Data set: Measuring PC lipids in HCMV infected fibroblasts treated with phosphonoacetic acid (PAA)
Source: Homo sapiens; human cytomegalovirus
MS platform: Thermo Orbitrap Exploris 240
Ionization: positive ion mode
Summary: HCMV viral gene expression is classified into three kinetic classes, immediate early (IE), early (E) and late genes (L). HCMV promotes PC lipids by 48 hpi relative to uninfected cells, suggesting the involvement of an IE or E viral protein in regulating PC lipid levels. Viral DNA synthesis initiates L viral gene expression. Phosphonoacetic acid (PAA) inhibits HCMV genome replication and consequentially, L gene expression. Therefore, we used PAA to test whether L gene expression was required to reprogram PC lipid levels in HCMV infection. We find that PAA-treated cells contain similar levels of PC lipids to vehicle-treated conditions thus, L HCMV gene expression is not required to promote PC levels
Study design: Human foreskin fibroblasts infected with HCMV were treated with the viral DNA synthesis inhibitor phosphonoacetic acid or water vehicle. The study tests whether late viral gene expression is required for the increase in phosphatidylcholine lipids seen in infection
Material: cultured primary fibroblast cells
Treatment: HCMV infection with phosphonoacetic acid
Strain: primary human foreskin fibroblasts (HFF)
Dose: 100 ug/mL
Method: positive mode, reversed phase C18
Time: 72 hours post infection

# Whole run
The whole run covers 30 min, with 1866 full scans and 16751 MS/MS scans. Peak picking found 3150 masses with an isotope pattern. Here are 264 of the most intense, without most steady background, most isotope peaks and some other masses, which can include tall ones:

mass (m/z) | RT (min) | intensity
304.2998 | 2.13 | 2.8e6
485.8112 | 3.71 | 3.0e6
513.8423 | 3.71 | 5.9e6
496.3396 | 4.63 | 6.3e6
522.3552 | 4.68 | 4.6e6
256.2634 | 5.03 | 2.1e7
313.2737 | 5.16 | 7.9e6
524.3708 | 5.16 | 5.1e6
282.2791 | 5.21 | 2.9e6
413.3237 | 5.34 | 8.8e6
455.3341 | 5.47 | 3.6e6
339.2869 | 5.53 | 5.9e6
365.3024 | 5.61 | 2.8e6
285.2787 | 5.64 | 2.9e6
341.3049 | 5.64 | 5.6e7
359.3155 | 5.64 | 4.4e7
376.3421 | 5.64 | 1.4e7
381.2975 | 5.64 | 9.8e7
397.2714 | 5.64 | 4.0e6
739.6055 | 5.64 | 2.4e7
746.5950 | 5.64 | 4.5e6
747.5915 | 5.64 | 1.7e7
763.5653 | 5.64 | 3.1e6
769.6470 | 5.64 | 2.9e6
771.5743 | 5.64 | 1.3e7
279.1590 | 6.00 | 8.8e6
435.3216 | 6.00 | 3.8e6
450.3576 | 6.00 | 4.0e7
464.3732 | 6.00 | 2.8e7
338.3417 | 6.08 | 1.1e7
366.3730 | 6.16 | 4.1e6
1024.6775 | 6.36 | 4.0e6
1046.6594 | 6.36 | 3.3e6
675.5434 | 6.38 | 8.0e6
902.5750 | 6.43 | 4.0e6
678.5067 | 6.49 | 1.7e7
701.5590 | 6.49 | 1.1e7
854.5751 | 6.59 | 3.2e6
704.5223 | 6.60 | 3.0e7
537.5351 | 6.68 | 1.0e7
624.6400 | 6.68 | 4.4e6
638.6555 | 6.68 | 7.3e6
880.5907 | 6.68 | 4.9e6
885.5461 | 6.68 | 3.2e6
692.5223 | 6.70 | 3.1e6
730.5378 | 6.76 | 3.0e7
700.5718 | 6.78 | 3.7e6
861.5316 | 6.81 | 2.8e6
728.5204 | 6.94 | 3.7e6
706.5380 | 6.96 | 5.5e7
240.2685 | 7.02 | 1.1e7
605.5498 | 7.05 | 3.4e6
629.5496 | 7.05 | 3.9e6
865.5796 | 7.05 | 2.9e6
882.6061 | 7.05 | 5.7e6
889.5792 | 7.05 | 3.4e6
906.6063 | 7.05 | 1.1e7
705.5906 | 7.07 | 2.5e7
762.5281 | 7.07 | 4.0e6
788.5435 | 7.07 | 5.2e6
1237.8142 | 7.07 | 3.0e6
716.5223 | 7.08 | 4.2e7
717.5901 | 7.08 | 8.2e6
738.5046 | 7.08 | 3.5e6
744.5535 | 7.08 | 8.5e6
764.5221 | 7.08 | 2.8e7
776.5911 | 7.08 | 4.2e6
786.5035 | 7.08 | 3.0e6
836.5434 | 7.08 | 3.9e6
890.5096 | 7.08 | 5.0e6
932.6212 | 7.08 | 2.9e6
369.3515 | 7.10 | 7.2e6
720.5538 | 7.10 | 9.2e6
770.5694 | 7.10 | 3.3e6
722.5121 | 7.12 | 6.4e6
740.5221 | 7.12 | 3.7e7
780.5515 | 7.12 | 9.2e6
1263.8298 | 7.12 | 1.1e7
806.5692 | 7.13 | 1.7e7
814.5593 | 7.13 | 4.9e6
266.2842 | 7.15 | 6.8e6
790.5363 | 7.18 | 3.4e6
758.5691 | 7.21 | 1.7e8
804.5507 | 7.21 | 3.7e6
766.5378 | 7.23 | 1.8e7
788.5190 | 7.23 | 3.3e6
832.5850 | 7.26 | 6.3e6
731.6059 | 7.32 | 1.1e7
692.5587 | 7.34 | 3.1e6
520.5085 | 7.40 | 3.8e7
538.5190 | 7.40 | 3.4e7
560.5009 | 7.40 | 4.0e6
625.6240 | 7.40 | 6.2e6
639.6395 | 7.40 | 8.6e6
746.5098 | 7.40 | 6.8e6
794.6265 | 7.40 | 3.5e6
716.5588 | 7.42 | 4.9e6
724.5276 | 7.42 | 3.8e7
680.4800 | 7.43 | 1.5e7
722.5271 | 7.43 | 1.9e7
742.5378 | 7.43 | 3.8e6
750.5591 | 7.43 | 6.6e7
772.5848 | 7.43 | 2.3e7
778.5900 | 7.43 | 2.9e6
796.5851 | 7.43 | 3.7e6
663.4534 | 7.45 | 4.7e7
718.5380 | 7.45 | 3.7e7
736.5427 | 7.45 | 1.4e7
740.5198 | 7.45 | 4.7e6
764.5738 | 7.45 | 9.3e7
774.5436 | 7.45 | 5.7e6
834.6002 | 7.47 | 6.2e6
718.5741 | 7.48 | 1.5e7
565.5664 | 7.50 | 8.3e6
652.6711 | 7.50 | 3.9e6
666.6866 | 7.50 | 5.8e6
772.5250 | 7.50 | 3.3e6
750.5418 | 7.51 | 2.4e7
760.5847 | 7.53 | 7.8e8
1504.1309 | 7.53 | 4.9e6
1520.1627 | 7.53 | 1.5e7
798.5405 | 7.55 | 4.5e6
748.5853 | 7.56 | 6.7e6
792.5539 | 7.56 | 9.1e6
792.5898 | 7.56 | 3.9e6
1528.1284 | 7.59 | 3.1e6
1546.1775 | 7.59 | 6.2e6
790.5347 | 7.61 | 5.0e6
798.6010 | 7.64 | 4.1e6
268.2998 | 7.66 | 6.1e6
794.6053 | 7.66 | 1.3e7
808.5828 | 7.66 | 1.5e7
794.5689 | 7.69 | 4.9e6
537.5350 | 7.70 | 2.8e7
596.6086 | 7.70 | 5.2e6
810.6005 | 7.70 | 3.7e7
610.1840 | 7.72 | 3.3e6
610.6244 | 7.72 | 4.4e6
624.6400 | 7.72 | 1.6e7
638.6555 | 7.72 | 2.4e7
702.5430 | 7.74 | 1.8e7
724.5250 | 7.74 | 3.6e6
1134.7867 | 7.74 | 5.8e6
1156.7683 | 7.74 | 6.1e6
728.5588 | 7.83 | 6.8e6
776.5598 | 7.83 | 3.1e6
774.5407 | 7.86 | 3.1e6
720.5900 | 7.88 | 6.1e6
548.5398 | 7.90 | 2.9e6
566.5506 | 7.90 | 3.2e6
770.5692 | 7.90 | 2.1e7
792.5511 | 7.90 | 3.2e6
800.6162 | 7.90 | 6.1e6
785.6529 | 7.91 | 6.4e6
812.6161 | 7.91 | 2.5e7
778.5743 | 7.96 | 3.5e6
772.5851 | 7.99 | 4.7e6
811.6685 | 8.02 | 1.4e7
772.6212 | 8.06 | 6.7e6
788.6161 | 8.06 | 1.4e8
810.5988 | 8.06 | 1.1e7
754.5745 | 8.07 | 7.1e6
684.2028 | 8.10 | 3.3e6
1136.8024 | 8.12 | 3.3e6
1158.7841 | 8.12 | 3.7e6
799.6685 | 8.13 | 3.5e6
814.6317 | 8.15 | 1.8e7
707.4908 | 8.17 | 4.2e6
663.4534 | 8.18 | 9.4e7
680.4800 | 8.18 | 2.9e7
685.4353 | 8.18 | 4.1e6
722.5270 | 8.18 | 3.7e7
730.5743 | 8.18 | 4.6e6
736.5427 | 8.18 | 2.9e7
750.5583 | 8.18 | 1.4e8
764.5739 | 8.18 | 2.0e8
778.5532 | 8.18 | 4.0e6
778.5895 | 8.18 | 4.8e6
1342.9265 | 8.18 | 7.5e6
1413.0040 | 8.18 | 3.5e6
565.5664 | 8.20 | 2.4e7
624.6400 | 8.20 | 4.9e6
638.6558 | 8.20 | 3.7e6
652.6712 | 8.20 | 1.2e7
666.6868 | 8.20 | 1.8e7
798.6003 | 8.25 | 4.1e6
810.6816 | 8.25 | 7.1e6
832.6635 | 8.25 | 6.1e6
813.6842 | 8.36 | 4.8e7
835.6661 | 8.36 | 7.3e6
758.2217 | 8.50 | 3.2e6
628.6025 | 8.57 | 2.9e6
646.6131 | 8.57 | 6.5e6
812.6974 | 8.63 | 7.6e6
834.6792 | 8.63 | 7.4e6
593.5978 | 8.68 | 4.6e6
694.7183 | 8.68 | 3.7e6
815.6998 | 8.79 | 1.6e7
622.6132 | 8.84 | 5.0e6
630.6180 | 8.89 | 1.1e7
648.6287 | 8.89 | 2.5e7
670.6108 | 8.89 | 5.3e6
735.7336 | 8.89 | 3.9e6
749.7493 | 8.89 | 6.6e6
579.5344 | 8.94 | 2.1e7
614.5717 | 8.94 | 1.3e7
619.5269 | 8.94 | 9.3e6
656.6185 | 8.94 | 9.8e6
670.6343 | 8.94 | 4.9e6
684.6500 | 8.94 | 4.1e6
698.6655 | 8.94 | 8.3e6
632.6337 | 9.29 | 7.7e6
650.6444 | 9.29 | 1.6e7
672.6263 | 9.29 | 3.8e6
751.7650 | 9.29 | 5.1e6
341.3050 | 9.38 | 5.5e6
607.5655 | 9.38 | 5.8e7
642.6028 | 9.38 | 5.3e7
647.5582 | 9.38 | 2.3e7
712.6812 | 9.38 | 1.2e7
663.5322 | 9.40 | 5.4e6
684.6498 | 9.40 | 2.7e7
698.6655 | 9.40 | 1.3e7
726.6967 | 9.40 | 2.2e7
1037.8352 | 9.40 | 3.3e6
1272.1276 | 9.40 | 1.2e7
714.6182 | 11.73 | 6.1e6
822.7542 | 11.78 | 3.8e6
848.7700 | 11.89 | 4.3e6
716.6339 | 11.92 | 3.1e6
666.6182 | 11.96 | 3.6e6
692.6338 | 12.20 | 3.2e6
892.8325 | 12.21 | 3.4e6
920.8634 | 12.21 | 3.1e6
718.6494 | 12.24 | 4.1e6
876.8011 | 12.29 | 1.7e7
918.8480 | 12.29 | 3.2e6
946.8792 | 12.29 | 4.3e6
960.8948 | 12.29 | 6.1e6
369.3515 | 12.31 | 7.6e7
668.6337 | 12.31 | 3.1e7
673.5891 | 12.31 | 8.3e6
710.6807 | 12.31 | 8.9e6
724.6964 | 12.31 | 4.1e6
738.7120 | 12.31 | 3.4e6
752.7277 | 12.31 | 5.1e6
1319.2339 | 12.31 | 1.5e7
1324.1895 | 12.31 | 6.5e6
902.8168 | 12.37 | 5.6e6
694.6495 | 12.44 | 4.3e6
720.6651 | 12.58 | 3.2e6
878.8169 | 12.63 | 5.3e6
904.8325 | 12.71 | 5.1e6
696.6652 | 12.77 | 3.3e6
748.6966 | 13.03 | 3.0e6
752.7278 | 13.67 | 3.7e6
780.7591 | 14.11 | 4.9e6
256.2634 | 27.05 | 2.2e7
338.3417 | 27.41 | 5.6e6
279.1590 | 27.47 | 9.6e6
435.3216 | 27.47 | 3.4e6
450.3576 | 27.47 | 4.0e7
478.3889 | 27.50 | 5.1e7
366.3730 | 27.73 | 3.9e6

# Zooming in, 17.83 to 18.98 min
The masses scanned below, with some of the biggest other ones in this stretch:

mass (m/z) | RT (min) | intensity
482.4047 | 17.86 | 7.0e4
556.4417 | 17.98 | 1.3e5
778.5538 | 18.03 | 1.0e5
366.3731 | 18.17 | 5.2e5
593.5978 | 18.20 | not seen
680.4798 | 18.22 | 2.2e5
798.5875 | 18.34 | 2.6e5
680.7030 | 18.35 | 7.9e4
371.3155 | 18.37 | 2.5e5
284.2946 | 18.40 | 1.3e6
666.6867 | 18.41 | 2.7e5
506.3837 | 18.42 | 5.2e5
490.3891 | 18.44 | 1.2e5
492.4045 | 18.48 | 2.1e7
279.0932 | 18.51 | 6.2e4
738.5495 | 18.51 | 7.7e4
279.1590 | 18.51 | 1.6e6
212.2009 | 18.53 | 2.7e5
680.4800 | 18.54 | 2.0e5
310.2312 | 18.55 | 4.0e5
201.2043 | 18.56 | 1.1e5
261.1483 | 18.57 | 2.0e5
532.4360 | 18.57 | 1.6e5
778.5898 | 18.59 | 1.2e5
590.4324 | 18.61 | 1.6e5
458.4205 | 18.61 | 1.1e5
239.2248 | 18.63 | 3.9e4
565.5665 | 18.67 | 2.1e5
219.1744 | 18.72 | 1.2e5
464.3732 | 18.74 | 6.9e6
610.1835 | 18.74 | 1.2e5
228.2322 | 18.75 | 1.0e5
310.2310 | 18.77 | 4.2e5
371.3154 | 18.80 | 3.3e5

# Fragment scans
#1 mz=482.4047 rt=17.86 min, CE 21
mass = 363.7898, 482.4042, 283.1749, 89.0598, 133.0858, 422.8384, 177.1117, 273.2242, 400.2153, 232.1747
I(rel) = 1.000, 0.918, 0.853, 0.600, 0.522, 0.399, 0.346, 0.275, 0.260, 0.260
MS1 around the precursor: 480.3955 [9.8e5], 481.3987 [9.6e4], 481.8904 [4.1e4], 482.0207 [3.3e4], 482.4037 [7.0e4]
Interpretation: Ion formula probably C25H56NO7+. The call may need more than this one scan. The spectrum may be mixed.

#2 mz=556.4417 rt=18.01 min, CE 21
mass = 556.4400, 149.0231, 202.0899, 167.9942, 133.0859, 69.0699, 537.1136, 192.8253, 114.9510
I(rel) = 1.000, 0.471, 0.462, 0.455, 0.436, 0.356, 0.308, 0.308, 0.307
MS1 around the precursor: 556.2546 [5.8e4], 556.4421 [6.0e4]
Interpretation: Ion formula probably C28H62NO9+.

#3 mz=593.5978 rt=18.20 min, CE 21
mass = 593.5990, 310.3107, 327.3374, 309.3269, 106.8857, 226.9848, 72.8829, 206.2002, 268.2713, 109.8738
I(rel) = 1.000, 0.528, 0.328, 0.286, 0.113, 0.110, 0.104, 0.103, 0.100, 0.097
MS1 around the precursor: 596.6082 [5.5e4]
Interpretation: Ion formula probably C38H77N2O2+. The call may need more than this one scan. Estimated probability 0.74.
Possible structures for C38H76N2O2 [M+H]+ (probability): CCCCCCCCCCCCCCCCCC(=O)NCCNC(=O)CCCCCCCCCCCCCCCCC, p=0.41 | not listed, p=0.59
Assigned peaks: 309.3269 C20H41N2+ | 310.3107 C20H40NO+ | 327.3374 C20H43N2O+ | 593.5990 precursor

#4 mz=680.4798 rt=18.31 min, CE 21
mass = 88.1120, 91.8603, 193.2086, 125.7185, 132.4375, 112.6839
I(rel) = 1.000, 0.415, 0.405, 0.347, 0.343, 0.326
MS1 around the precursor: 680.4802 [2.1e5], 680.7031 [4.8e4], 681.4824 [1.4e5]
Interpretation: Ion formula C42H67NO4P+; adduct and structure open. Another ion of the same compound would help confirm this. Some main peaks are unassigned, so the spectrum may be mixed.

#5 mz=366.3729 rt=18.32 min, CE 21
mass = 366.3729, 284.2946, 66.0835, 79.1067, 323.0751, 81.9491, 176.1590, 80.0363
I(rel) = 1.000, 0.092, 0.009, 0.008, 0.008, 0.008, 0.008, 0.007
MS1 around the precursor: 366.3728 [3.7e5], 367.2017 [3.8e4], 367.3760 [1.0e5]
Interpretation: Ion formula probably C24H48NO+. Estimated probability 0.51.
Possible structures for C24H47NO [M+H]+ (probability): N-cyclohexyloctadecanamide, CCCCCCCCCCCCCCCCCC(=O)NC1CCCCC1, p=0.12 | not listed, p=0.88
Assigned peaks: 284.2946 C18H38NO+ (loss of C6H10) | 366.3729 precursor

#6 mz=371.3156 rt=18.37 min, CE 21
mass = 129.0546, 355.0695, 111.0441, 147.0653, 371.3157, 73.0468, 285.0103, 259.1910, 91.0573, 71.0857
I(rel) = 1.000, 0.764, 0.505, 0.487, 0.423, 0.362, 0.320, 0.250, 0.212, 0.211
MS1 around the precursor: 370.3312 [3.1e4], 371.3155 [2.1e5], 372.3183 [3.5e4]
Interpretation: Ion formula C22H43O4+; adduct and structure open. This scan alone may not settle the call.

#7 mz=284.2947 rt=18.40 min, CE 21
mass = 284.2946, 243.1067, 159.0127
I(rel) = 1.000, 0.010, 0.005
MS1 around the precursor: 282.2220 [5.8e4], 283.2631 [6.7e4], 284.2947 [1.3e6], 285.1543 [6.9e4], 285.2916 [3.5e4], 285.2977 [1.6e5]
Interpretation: Ion formula probably C18H38NO+. This scan alone may not settle the call.

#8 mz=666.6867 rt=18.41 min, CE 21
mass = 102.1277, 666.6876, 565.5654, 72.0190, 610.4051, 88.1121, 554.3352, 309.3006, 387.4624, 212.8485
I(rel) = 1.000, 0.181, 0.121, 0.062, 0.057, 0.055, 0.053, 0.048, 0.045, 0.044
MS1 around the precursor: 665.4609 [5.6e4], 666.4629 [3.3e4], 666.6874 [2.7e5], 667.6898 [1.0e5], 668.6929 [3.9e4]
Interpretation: Formula candidates: C42H88N3O2+, score 0.60. Under C42H88N3O2+: fragments: 565.5654 C36H73N2O2+, 102.1277 C6H16N+, 88.1121 C5H14N+.

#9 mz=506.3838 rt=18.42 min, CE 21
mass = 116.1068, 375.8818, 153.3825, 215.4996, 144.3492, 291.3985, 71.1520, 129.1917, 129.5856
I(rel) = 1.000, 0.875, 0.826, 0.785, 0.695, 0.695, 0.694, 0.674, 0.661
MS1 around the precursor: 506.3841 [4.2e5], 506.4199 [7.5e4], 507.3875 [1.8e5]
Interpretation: Ion formula probably C30H52NO5+. This scan alone may not settle the call. Some main peaks are unassigned, so the spectrum may be mixed.

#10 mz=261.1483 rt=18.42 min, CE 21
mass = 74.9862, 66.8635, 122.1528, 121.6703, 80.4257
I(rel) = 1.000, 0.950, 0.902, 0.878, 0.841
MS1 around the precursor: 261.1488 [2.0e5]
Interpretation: Ion formula probably C16H21O3+. Another ion of the same compound would help confirm this. Some main peaks are unassigned, so the spectrum may be mixed.

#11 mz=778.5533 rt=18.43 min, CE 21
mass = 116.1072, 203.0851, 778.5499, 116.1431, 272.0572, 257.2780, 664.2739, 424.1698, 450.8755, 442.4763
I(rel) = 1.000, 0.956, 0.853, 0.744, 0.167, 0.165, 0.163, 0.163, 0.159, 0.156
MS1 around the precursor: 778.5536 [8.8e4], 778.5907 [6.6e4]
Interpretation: Not annotated.

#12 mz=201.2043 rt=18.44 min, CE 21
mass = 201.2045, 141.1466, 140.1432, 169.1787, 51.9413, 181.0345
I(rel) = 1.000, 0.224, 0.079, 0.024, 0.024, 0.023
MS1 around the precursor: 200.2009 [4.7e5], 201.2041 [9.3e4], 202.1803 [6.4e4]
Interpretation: Ion formula C12H26NO+; adduct and structure open. The selected precursor is its M+1 isotope peak.

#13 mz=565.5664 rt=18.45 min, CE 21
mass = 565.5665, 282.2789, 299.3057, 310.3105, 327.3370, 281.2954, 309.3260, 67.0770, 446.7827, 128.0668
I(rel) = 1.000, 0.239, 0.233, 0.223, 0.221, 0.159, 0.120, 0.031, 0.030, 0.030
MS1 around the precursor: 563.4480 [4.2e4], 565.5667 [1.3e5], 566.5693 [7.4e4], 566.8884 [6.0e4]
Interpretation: [M+H]+ of C36H72N2O2; probably N-[2-(hexadecanoylamino)ethyl]octadecanamide, CCCCCCCCCCCCCCCCCC(=O)NCCNC(=O)CCCCCCCCCCCCCCC or a near isomer. Estimated probability 0.71.
Assigned peaks: 281.2954 C18H37N2+ | 282.2789 C18H36NO+ | 299.3057 C18H39N2O+ | 309.3260 C20H41N2+ | 310.3105 C20H40NO+ | 327.3370 C20H43N2O+ | 565.5665 precursor

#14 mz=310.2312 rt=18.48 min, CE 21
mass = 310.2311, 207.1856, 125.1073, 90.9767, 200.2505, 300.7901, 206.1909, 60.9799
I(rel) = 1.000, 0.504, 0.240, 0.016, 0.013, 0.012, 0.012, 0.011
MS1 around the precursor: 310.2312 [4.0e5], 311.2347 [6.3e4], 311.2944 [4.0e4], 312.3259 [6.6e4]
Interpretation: Ion formula probably C17H32N3S+. Estimated probability 0.56.
Possible structures for C17H31N3S [M+H]+ (probability): N,N'-dicyclohexylthiomorpholine-4-carboximidamide, C1CCC(N=C(NC2CCCCC2)N2CCSCC2)CC1, p=0.46 | not listed, p=0.54
Assigned peaks: 125.1073 C7H13N2+ (loss of C10H19NS) | 207.1856 C13H23N2+ (loss of C4H9NS) | 310.2311 precursor

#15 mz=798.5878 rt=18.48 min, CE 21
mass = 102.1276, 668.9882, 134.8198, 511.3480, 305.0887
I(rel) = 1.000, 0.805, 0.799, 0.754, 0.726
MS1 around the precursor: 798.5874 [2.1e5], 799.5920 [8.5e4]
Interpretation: Ion formula probably C48H80NO8+. Another ion of the same compound would help confirm this.

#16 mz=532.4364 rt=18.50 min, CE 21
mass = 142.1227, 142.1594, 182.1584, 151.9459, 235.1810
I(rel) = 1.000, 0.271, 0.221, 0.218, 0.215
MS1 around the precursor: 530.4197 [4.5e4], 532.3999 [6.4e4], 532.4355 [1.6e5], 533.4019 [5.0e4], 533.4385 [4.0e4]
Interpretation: Formula candidates: C33H58NO4+, score 0.66. Under C33H58NO4+: assigned product ions: 142.1594 C9H20N+, 142.1227 C8H16NO+.

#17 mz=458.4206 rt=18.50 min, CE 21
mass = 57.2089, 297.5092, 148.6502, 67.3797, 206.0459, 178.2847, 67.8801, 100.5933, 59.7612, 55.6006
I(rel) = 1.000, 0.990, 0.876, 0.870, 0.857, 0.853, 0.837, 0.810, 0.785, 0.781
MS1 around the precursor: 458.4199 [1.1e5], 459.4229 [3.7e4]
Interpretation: Ion formula probably C27H56NO4+. This scan alone may not settle the call. Some main peaks are unassigned, so the spectrum may be mixed.

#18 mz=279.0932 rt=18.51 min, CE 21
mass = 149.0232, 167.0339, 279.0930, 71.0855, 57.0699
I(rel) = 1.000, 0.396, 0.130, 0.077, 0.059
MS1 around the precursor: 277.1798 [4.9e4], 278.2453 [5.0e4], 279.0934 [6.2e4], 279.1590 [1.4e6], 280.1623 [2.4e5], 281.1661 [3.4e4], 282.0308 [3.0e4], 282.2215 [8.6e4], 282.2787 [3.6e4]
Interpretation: No annotation. The spectrum may be mixed.

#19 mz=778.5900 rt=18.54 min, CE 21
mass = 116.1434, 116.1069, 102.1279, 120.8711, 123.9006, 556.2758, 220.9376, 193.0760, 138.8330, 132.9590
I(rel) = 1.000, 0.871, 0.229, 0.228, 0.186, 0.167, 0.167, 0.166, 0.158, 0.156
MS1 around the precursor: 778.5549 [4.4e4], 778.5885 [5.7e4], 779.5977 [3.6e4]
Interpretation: Unassigned.

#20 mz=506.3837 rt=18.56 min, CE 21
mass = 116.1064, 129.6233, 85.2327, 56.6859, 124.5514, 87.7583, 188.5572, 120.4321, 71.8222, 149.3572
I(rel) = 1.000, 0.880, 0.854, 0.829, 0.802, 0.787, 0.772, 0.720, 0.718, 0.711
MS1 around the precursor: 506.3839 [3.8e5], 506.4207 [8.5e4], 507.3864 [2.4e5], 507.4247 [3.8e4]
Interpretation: Ion formula probably C30H52NO5+. This scan alone may not settle the call. Some main peaks are unassigned, so the spectrum may be mixed.

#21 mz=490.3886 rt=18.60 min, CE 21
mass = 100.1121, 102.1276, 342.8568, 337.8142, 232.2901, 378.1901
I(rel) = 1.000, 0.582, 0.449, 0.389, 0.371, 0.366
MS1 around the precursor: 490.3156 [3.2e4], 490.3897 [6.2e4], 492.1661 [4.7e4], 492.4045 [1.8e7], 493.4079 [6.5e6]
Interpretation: Ion formula probably C30H52NO4+. Estimated probability 0.85.
Assigned peaks: 100.1121 C6H14N+ | 102.1276 C6H16N+

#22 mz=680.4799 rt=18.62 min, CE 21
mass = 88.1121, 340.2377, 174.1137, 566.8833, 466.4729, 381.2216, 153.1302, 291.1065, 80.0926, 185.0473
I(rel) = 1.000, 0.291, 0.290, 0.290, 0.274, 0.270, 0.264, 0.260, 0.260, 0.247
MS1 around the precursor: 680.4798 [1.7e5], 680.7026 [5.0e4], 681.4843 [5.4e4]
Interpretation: Ion formula C42H67NO4P+; adduct and structure open. Another ion of the same compound would help confirm this.

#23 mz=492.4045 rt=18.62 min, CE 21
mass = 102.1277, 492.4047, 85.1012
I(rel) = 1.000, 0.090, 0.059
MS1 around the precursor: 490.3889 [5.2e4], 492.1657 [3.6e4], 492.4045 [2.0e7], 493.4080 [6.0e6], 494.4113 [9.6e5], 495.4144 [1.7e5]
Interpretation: [M+H]+ of C30H53NO4; best candidate, uncertain: CCCCCCNC(=O)CCC(C)C1CCC2C3C(O)CC4CC(O)CCC4(C)C3CC(O)C12C. Estimated probability 0.51.
Possible structures for C30H53NO4 [M+H]+ (probability): CCCCCCNC(=O)CCC(C)C1CCC2C3C(O)CC4CC(O)CCC4(C)C3CC(O)C12C, p=0.51 | CCCCCCNC(=O)CCC(C)C1CCC2C3C(O)C(O)C4CC(O)CCC4(C)C3CCC12C (in silico), p=0.04 | not listed, p=0.45
Assigned peaks: 85.1012 C6H13+ | 102.1277 C6H16N+ | 492.4047 precursor

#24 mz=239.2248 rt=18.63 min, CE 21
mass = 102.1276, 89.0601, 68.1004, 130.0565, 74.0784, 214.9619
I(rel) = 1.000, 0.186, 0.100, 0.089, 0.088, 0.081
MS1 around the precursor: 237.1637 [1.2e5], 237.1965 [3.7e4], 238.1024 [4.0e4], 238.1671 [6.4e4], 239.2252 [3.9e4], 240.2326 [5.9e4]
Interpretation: No annotation.

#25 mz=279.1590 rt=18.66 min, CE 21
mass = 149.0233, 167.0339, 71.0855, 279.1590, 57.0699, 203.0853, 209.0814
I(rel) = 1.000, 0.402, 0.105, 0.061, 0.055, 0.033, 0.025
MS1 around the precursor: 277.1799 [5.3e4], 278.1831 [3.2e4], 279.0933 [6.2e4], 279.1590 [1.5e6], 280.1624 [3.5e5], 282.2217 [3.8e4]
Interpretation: [M+H]+ of C16H22O4; best candidate, uncertain: MEHP, CCCCC(CC)COC(=O)c1ccccc1C(=O)O. Estimated probability 0.67. Class: Benzene and substituted derivatives.
Possible structures for C16H22O4 [M+H]+ (probability): MEHP, CCCCC(CC)COC(=O)c1ccccc1C(=O)O, p=0.67 | Octyl hydrogen phthalate, CCCCCCCCOC(=O)c1ccccc1C(=O)O, p=0.04 | not listed, p=0.29
Assigned peaks: 57.0699 C4H9+ | 71.0855 C5H11+ | 149.0233 C8H5O3+ (loss of C8H18O) | 167.0339 C8H7O4+ (loss of C8H16) | 279.1590 precursor

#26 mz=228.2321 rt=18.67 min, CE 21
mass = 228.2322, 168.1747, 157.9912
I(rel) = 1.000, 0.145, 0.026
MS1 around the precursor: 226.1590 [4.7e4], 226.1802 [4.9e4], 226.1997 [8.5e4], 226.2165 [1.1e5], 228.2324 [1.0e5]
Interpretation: Ion formula C14H30NO+; adduct and structure open. Estimated probability 0.95.
Assigned peaks: 168.1747 C11H22N+ (loss of C3H8O) | 228.2322 precursor

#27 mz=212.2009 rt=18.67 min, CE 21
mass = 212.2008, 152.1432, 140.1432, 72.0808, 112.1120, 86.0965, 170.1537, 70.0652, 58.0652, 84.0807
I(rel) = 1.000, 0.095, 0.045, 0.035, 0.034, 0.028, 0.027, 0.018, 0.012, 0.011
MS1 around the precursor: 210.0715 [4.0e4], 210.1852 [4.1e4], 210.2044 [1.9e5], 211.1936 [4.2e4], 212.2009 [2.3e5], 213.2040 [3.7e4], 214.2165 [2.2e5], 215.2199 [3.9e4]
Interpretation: Ion formula C13H26NO+; adduct and structure open. Estimated probability 0.99.
Assigned peaks: 58.0652 C3H8N+ (loss of C10H18O) | 70.0652 C4H8N+ (loss of C9H18O) | 72.0808 C4H10N+ (loss of C9H16O) | 84.0807 C5H10N+ (loss of C8H16O) | 86.0965 C5H12N+ (loss of C8H14O) | 112.1120 C7H14N+ (loss of C6H12O) | 140.1432 C9H18N+ (loss of C4H8O) | 152.1432 C10H18N+ (loss of C3H8O) | 170.1537 C10H20NO+ (loss of C3H6) | 212.2008 precursor

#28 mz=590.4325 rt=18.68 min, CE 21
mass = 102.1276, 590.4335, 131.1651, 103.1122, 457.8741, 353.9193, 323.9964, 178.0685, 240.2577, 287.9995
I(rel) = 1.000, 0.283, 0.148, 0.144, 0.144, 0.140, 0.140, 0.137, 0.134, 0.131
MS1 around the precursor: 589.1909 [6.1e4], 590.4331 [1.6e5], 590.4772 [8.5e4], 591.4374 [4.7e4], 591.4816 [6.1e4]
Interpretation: Unknown.

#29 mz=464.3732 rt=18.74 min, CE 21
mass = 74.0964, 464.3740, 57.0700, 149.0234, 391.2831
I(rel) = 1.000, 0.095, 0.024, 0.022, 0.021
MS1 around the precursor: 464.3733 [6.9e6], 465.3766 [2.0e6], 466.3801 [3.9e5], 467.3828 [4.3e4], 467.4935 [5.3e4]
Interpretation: Ion formula probably C28H50NO4+. Estimated probability 0.78.
Assigned peaks: 74.0964 C4H12N+ | 464.3740 precursor

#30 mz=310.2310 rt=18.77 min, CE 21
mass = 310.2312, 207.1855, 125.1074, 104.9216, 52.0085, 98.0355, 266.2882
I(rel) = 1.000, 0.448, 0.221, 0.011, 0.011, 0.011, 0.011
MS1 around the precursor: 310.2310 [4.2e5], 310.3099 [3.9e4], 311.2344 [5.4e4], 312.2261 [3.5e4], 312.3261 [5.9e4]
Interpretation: Ion formula C17H32N3S+; adduct and structure open. Estimated probability 0.93.
Assigned peaks: 125.1074 C7H13N2+ (loss of C10H19NS) | 207.1855 C13H23N2+ (loss of C4H9NS) | 310.2312 precursor

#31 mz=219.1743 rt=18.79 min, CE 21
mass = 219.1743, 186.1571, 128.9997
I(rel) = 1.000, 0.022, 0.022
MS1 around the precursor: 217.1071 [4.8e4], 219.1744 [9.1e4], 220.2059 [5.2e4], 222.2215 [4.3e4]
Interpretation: Ion formula C15H23O+; adduct and structure open. This scan alone may not settle the call.

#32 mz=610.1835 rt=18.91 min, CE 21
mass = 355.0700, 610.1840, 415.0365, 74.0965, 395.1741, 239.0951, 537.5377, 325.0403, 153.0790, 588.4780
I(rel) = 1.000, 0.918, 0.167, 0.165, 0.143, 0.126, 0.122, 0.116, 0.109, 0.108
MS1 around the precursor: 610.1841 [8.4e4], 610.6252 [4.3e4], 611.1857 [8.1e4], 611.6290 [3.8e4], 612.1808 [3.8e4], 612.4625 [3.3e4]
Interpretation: Likely siloxane background ion. This scan alone may not settle the call. Estimated probability 0.93.

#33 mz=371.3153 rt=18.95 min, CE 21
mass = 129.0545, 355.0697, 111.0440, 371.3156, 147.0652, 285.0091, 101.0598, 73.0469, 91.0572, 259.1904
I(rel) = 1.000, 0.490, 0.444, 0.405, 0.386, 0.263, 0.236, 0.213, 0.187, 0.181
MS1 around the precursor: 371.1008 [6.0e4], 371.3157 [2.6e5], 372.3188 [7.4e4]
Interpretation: [M+H]+ of C22H42O4, probably Di(2-ethylhexyl) adipate, CCCCC(CC)COC(=O)CCCCC(=O)OCC(CC)CCCC. Estimated probability 0.71. Class: Fatty Acyls.
Possible structures for C22H42O4 [M+H]+ (probability): Di(2-ethylhexyl) adipate, CCCCC(CC)COC(=O)CCCCC(=O)OCC(CC)CCCC, p=0.71 | Dioctyl adipate, CCCCCCCCOC(=O)CCCCC(=O)OCCCCCCCC, p=0.07 | not listed, p=0.22
Assigned peaks: 101.0598 C5H9O2+ | 111.0440 C6H7O2+ | 129.0545 C6H9O3+ | 147.0652 C6H11O4+ | 259.1904 C14H27O4+ (loss of C8H16) | 371.3156 precursor

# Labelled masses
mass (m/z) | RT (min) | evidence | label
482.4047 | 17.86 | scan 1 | tentatively C25H56NO7+ (the spectrum may be mixed)
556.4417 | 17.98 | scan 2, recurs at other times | tentatively C28H62NO9+ (perhaps background, or a peak's tail)
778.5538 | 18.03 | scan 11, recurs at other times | no label (perhaps background, or a peak's tail)
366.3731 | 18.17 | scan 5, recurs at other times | tentatively C24H48NO+ (perhaps background, or a peak's tail)
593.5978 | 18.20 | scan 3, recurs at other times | tentatively C38H77N2O2+ (not in the survey scan, so doubtful) (perhaps background, or a peak's tail)
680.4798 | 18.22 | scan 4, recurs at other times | probably C42H67NO4P+ (the spectrum may be mixed) (perhaps background, or a peak's tail)
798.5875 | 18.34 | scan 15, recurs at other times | tentatively C48H80NO8+ (perhaps background, or a peak's tail)
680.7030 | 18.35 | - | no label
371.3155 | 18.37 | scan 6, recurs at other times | probably C22H43O4+ (perhaps background, or a peak's tail)
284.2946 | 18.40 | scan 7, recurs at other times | tentatively C18H38NO+ (perhaps background, or a peak's tail)
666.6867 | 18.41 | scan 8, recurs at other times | no label (perhaps background, or a peak's tail)
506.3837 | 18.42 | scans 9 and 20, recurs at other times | tentatively C30H52NO5+ (the spectrum may be mixed) (perhaps background, or a peak's tail)
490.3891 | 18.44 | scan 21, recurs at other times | tentatively C30H52NO4+ (perhaps background, or a peak's tail)
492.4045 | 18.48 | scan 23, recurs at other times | tentatively CCCCCCNC(=O)CCC(C)C1CCC2C3C(O)CC4CC(O)CCC4(C)C3CC(O)C12C, C30H53NO4 [M+H]+ (perhaps background, or a peak's tail)
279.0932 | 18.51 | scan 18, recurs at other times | no label (perhaps background, or a peak's tail)
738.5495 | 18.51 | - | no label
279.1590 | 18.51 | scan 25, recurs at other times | tentatively MEHP, C16H22O4 [M+H]+, usually a lab contaminant (perhaps background, or a peak's tail)
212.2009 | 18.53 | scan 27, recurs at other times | C13H26NO+ (perhaps background, or a peak's tail)
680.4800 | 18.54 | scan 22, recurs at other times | probably C42H67NO4P+ (perhaps background, or a peak's tail)
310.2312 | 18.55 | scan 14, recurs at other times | tentatively C17H32N3S+ (perhaps background, or a peak's tail)
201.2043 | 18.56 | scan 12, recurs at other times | perhaps an isotope peak of C12H26NO+ (perhaps background, or a peak's tail)
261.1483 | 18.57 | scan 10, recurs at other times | tentatively C16H21O3+ (the spectrum may be mixed) (perhaps background, or a peak's tail)
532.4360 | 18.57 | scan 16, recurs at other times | no label (perhaps background, or a peak's tail)
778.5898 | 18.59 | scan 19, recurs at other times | no label (perhaps background, or a peak's tail)
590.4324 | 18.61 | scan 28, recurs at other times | no label (perhaps background, or a peak's tail)
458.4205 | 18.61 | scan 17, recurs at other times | tentatively C27H56NO4+ (the spectrum may be mixed) (perhaps background, or a peak's tail)
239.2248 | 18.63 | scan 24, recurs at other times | no label (perhaps background, or a peak's tail)
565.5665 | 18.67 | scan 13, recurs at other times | likely N-[2-(hexadecanoylamino)ethyl]octadecanamide or an isomer, C36H72N2O2 [M+H]+, usually a lab contaminant (perhaps background, or a peak's tail)
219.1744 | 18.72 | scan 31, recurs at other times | probably C15H23O+ (perhaps background, or a peak's tail)
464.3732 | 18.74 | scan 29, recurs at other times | tentatively C28H50NO4+ (perhaps background, or a peak's tail)
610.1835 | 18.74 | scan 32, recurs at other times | probably a siloxane background ion (perhaps background, or a peak's tail)
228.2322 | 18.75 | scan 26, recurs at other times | C14H30NO+ (perhaps background, or a peak's tail)
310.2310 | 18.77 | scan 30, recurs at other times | C17H32N3S+ (perhaps background, or a peak's tail)
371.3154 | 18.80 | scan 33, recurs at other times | likely Di(2-ethylhexyl) adipate, C22H42O4 [M+H]+, usually a lab contaminant (perhaps background, or a peak's tail)